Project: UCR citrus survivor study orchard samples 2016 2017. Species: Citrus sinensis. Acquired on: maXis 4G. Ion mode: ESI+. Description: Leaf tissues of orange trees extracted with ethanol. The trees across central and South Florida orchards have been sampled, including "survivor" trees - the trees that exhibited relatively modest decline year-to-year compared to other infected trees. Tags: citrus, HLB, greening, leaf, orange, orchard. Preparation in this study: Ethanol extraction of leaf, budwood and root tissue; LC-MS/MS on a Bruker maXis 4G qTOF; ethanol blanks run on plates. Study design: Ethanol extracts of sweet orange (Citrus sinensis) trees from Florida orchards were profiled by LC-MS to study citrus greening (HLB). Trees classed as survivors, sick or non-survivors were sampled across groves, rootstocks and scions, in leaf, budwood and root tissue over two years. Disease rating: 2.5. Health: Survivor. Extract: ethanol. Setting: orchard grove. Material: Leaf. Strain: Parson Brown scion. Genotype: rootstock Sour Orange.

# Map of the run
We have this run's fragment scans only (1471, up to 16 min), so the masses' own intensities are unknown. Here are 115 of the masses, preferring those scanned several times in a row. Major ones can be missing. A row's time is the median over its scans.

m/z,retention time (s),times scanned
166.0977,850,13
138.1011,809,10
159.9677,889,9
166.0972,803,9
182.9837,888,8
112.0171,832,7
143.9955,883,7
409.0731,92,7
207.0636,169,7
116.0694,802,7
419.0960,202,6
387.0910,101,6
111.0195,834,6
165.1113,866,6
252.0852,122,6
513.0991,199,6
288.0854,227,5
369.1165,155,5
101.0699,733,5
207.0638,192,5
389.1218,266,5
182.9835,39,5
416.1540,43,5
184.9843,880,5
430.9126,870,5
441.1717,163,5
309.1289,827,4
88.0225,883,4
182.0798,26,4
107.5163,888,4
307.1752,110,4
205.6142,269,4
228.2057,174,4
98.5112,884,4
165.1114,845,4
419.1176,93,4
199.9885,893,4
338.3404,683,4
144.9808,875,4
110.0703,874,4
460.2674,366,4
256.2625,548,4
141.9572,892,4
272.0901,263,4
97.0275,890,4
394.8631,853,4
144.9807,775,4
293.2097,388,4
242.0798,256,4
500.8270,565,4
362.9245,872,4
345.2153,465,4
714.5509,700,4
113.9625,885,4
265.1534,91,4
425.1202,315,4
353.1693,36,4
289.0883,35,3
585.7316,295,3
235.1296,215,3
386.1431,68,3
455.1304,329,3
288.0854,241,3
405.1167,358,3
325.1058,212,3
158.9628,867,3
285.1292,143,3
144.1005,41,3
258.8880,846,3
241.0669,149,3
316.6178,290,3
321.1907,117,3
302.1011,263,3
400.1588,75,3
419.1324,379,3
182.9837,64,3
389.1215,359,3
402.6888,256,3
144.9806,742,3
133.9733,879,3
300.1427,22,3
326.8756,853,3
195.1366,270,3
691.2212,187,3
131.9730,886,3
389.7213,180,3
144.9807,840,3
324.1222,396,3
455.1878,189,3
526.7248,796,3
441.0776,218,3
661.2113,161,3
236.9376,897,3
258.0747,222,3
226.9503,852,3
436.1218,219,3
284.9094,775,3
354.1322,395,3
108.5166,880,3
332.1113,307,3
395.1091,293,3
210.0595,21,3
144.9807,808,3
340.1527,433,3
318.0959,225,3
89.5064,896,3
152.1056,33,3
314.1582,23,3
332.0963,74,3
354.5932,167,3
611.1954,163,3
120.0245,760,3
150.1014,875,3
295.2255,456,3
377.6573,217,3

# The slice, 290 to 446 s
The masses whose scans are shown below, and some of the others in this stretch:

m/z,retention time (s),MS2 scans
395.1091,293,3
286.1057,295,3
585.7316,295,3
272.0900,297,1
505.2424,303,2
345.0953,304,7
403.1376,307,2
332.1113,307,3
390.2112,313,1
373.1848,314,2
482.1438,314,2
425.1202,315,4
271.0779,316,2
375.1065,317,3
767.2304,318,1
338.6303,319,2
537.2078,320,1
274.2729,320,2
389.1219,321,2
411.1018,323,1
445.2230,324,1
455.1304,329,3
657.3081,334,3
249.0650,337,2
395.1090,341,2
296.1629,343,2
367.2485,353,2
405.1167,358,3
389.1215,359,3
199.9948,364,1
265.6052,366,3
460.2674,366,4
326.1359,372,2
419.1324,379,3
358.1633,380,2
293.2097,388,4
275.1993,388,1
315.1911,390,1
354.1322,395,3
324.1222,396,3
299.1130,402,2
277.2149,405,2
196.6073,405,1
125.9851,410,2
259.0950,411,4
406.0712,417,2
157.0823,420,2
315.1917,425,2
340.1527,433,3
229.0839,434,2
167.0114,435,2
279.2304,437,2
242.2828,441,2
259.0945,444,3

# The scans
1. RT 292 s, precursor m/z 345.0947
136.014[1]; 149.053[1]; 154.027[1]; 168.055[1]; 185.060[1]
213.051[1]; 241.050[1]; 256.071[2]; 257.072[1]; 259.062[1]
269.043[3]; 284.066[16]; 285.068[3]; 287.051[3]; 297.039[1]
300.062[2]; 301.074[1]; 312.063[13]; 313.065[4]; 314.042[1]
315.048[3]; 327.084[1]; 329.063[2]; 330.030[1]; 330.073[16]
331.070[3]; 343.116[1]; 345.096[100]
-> C18H17O7+; most likely C18H16O7 as [M+H]+. No structure assigned. Class: Flavonoids.
Possible structures for C18H16O7 [M+H]+ (probability): Cirsilineol, COc1cc(-c2cc(=O)c3c(O)c(OC)c(OC)cc3o2)ccc1O: 0.50; Eupatorin, COc1ccc(-c2cc(=O)c3c(O)c(OC)c(OC)cc3o2)cc1O: 0.31; other: 0.19
Peak formulas, by exact mass: 213.051 C13H9O3+; 269.043 C15H9O5+ loss of C3H8O2; 287.051 C15H11O6+ loss of C3H6O; 297.039 C16H9O6+; 315.048 C16H11O7+ loss of C2H6; 327.084 C18H15O6+ loss of H2O; 329.063 C17H13O7+ loss of CH4; 345.096 C18H17O7+ (precursor)

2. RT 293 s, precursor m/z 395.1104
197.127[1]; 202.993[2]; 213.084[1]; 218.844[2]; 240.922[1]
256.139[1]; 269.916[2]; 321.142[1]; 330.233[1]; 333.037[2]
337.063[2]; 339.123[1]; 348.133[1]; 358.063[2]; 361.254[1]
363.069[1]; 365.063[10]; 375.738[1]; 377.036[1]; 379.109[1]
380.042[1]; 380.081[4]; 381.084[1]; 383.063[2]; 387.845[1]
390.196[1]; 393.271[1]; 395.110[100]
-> The ion is C20H20NaO7+. This scan alone may not settle the call.

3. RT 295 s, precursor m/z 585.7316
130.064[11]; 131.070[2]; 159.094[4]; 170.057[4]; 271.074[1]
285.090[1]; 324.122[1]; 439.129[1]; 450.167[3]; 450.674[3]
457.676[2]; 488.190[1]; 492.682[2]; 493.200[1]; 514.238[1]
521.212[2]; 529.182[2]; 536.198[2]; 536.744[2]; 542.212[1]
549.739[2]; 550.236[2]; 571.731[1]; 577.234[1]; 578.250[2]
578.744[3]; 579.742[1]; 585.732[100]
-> Low-mass fragments fit 130.064 C9H8N+.

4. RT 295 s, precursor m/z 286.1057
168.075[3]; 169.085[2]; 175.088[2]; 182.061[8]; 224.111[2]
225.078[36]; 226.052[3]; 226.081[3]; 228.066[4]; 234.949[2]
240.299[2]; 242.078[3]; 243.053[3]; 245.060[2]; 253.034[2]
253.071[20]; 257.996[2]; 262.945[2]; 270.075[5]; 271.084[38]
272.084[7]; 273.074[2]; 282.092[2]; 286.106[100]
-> C16H16NO4+; most likely C16H15NO4 as [M+H]+. No structure assigned. This scan alone may not settle the call.
Possible structures for C16H15NO4 [M+H]+ (probability): Arborinine, COc1cc2c(c(O)c1OC)c(=O)c1ccccc1n2C: 0.21; 1-Hydroxy-3,4-dimethoxy-10-methylacridan-9-one, COc1cc(O)c2c(=O)c3ccccc3n(C)c2c1OC: 0.08; 3-hydroxy-1,4-dimethoxy-10-methylacridin-9-one, COc1cc(O)c(OC)c2c1c(=O)c1ccccc1n2C: 0.04; other: 0.67
Peak formulas, by exact mass: 242.078 C14H12NO3+ loss of C2H4O; 270.075 C15H12NO4+ loss of CH4; 286.106 C16H16NO4+ (precursor)

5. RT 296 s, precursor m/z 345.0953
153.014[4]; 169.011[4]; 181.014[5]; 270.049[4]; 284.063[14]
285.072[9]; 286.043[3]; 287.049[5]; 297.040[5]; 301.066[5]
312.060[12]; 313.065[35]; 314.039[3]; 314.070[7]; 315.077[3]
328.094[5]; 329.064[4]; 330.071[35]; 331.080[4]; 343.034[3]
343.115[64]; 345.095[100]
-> The ion is C18H17O7+.

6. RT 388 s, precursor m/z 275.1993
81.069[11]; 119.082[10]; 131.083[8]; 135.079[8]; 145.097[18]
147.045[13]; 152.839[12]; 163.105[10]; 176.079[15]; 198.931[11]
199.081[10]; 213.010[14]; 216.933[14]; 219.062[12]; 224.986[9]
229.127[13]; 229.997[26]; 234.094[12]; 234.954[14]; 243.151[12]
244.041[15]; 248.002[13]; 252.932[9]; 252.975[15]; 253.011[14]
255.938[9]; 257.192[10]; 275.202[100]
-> Low-mass fragments fit 81.069 C6H9+.

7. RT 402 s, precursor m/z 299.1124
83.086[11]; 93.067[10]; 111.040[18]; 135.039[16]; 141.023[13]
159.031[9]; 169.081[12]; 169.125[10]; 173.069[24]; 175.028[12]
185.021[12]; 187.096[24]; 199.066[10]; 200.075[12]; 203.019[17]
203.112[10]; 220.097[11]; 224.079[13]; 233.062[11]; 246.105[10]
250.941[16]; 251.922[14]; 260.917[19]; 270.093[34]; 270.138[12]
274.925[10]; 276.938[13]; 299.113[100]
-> Precursor loses C2H5NO2 to 224.079. Low-mass fragments fit 83.086 C6H11+.

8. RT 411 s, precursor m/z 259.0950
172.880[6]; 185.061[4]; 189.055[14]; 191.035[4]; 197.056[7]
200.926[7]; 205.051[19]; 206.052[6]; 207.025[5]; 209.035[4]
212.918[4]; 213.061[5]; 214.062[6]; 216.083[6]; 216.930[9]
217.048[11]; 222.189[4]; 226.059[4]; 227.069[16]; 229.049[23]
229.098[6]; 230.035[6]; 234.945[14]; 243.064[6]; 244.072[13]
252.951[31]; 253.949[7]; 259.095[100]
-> C15H15O4+; most likely C15H14O4 as [M+H]+. No structure assigned.

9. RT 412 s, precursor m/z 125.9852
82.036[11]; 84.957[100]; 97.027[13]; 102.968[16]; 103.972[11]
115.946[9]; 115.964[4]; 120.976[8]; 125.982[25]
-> Probably not a sample metabolite as such: calcium adduct ion, CaC3H4NO2+.

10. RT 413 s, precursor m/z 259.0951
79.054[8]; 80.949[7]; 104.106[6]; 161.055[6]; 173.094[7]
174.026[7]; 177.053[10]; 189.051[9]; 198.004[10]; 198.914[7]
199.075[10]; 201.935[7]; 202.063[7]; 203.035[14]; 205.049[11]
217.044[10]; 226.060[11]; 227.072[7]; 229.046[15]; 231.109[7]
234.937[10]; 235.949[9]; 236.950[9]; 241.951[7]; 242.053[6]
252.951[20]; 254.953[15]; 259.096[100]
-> C15H15O4+; most likely C15H14O4 as [M+H]+. No structure assigned.

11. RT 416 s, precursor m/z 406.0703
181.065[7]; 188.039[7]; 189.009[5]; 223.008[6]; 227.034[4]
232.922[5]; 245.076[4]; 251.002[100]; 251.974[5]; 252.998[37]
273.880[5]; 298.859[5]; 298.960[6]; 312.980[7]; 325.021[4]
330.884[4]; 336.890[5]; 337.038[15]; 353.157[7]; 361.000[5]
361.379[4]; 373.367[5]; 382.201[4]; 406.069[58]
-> Tentatively Difenoconazole, CC1COC(Cn2cncn2)(c2ccc(Oc3ccc(Cl)cc3)cc2Cl)O1 (C19H17Cl2N3O3, [M+H]+). Class: Benzene and substituted derivatives.
Possible structures for C19H17Cl2N3O3 [M+H]+ (probability): Difenoconazole, CC1COC(Cn2cncn2)(c2ccc(Oc3ccc(Cl)cc3)cc2Cl)O1: 0.58; other: 0.42
Peak formulas, by exact mass: 189.009 C11H6ClO+; 251.002 C13H9Cl2O+; 312.980 C17H7Cl2O2+; 337.038 C17H15Cl2O3+ loss of C2H3N3; 406.069 C19H18Cl2N3O3+ (precursor)

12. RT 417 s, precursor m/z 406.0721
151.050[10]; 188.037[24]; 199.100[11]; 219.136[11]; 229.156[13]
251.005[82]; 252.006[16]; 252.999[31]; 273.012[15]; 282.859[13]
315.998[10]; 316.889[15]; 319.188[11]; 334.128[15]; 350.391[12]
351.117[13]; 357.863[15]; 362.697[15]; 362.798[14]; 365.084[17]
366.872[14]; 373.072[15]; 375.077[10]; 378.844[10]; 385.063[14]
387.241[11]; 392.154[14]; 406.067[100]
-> Best ion formula, uncertain: C19H18Cl2N3O3+. This scan alone may not settle the call.

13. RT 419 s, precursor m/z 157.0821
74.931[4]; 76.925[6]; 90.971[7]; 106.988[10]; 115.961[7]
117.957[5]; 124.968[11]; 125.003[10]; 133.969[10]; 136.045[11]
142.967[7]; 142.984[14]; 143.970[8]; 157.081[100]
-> Best ion formula, uncertain: C6H14NaO3+. This spectrum alone may not be enough to confirm it.

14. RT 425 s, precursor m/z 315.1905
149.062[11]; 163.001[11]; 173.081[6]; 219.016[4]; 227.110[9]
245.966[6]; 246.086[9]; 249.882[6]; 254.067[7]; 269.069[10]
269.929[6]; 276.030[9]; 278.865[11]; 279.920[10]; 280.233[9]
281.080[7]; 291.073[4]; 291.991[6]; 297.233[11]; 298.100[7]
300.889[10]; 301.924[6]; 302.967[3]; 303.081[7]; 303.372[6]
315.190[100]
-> Best ion formula, uncertain: C18H28NaO3+. This ion alone may not settle the call.

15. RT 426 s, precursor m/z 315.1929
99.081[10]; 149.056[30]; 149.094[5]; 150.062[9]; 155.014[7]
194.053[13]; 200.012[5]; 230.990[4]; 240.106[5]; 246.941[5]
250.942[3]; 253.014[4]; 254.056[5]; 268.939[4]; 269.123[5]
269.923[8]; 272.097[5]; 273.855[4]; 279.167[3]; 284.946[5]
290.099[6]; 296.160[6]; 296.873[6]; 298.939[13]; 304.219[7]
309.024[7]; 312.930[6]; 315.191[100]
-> Best ion formula, uncertain: C18H28NaO3+. This ion alone may not settle the call.

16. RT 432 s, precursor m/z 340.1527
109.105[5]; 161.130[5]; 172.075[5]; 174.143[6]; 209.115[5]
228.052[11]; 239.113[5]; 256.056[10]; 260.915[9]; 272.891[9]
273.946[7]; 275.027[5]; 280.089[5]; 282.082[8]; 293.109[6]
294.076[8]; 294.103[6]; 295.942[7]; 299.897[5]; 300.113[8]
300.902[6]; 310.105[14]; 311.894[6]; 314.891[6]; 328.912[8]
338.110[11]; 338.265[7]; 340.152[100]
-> Best ion formula, uncertain: C20H22NO4+.

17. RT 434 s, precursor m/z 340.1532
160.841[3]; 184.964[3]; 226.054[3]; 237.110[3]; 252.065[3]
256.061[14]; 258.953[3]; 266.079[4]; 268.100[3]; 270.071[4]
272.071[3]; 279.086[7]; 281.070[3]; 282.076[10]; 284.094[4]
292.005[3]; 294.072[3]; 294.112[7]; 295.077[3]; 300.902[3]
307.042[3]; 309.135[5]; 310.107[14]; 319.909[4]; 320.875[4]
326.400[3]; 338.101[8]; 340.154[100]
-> Best ion formula, uncertain: C20H22NO4+.

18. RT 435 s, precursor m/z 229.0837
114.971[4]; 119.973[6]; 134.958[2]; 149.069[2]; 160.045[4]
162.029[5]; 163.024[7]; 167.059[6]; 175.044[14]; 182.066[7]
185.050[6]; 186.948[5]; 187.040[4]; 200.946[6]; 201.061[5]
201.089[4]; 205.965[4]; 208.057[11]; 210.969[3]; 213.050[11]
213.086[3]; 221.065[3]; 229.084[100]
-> The ion is C14H13O3+. This scan alone may not settle the call.

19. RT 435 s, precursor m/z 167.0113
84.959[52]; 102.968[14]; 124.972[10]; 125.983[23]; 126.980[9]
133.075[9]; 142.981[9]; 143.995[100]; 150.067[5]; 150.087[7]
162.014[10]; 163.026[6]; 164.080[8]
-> Reads as inorganic or metal-containing ion.

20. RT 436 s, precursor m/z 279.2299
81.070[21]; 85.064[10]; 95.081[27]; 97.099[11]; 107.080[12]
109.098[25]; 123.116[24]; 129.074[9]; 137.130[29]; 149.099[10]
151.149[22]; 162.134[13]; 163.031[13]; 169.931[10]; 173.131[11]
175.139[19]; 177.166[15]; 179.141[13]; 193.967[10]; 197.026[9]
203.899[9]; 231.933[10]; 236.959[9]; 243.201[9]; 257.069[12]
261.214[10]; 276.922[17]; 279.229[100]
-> The ion is C18H31O2+. Much of the strong signal is not assigned to this ion.

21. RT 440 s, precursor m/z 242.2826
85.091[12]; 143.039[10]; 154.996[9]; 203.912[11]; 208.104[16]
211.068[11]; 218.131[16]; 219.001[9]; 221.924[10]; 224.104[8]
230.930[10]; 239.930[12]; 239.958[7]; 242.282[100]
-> Best ion formula, uncertain: C16H36N+.

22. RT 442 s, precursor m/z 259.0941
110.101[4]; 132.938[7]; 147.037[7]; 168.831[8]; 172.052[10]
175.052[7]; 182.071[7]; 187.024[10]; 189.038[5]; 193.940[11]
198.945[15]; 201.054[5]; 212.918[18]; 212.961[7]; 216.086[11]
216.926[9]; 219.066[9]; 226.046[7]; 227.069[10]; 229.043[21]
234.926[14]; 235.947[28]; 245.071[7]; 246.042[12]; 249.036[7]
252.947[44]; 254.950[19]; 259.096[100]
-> The ion is C15H15O4+. This scan alone may not settle the call. Much of the strong signal is not assigned to this ion.

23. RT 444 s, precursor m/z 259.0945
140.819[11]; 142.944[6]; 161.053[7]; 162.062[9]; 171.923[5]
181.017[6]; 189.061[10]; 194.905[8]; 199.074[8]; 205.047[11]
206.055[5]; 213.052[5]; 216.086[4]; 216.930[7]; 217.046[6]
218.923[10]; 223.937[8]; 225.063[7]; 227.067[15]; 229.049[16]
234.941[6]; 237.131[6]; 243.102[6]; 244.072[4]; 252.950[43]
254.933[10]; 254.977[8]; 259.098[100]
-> Precursor loses CH4O to 227.067, C3H6 to 217.046, C2H6O to 213.052, C2H4O2 to 199.074.

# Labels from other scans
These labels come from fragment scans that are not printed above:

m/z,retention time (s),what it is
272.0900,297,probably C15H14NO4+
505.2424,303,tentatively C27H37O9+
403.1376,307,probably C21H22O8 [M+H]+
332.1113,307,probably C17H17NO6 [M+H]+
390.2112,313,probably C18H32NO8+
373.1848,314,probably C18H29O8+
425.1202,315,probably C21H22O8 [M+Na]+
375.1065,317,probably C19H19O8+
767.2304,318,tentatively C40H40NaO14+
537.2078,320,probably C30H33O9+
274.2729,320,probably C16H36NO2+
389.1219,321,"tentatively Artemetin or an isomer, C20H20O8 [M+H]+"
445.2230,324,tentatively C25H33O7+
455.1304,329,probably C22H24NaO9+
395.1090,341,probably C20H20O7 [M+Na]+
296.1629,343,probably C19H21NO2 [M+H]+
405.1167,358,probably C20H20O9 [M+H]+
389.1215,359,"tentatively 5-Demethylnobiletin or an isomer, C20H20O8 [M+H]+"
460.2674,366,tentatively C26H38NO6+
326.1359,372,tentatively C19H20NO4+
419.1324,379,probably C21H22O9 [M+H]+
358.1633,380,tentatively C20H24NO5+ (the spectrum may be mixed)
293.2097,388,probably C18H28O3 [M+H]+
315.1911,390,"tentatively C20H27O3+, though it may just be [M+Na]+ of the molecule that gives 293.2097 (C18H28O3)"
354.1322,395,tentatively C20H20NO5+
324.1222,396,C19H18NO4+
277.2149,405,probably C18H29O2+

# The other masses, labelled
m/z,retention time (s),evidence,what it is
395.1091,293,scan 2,probably C20H20NaO7+
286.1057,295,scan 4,probably C16H15NO4 [M+H]+
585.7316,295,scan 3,unknown
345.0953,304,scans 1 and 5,probably C18H16O7 [M+H]+
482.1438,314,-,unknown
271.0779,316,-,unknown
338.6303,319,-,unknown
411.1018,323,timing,probably [M+Na]+ of the molecule that gives 389.1219 (tentatively Artemetin or an isomer)
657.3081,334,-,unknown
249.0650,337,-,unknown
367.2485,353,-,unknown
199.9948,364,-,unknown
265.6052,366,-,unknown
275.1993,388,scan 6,unknown
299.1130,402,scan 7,unknown
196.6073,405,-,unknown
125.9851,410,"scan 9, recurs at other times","probably a calcium adduct ion (perhaps background, or a peak's tail)"
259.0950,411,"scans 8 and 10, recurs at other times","probably C15H14O4 [M+H]+ (perhaps background, or a peak's tail)"
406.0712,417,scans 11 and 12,"tentatively Difenoconazole, C19H17Cl2N3O3 [M+H]+"
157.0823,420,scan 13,tentatively C6H14NaO3+
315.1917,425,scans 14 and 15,tentatively C18H28NaO3+
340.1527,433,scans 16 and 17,tentatively C20H22NO4+
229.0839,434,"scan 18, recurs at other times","probably C14H13O3+ (perhaps background, or a peak's tail)"
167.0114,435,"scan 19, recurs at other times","probably an inorganic or metal-containing ion (perhaps background, or a peak's tail)"
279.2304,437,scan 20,probably C18H31O2+ (the spectrum may be mixed)
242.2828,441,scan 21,tentatively C16H36N+
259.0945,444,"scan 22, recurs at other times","probably C15H15O4+ (the spectrum may be mixed) (perhaps background, or a peak's tail)"

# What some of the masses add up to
- At 321 s, 2 masses probably come from one molecule, tentatively Artemetin or an isomer (C20H20O8): 389.1219 [M+H]+ and 411.1018 [M+Na]+.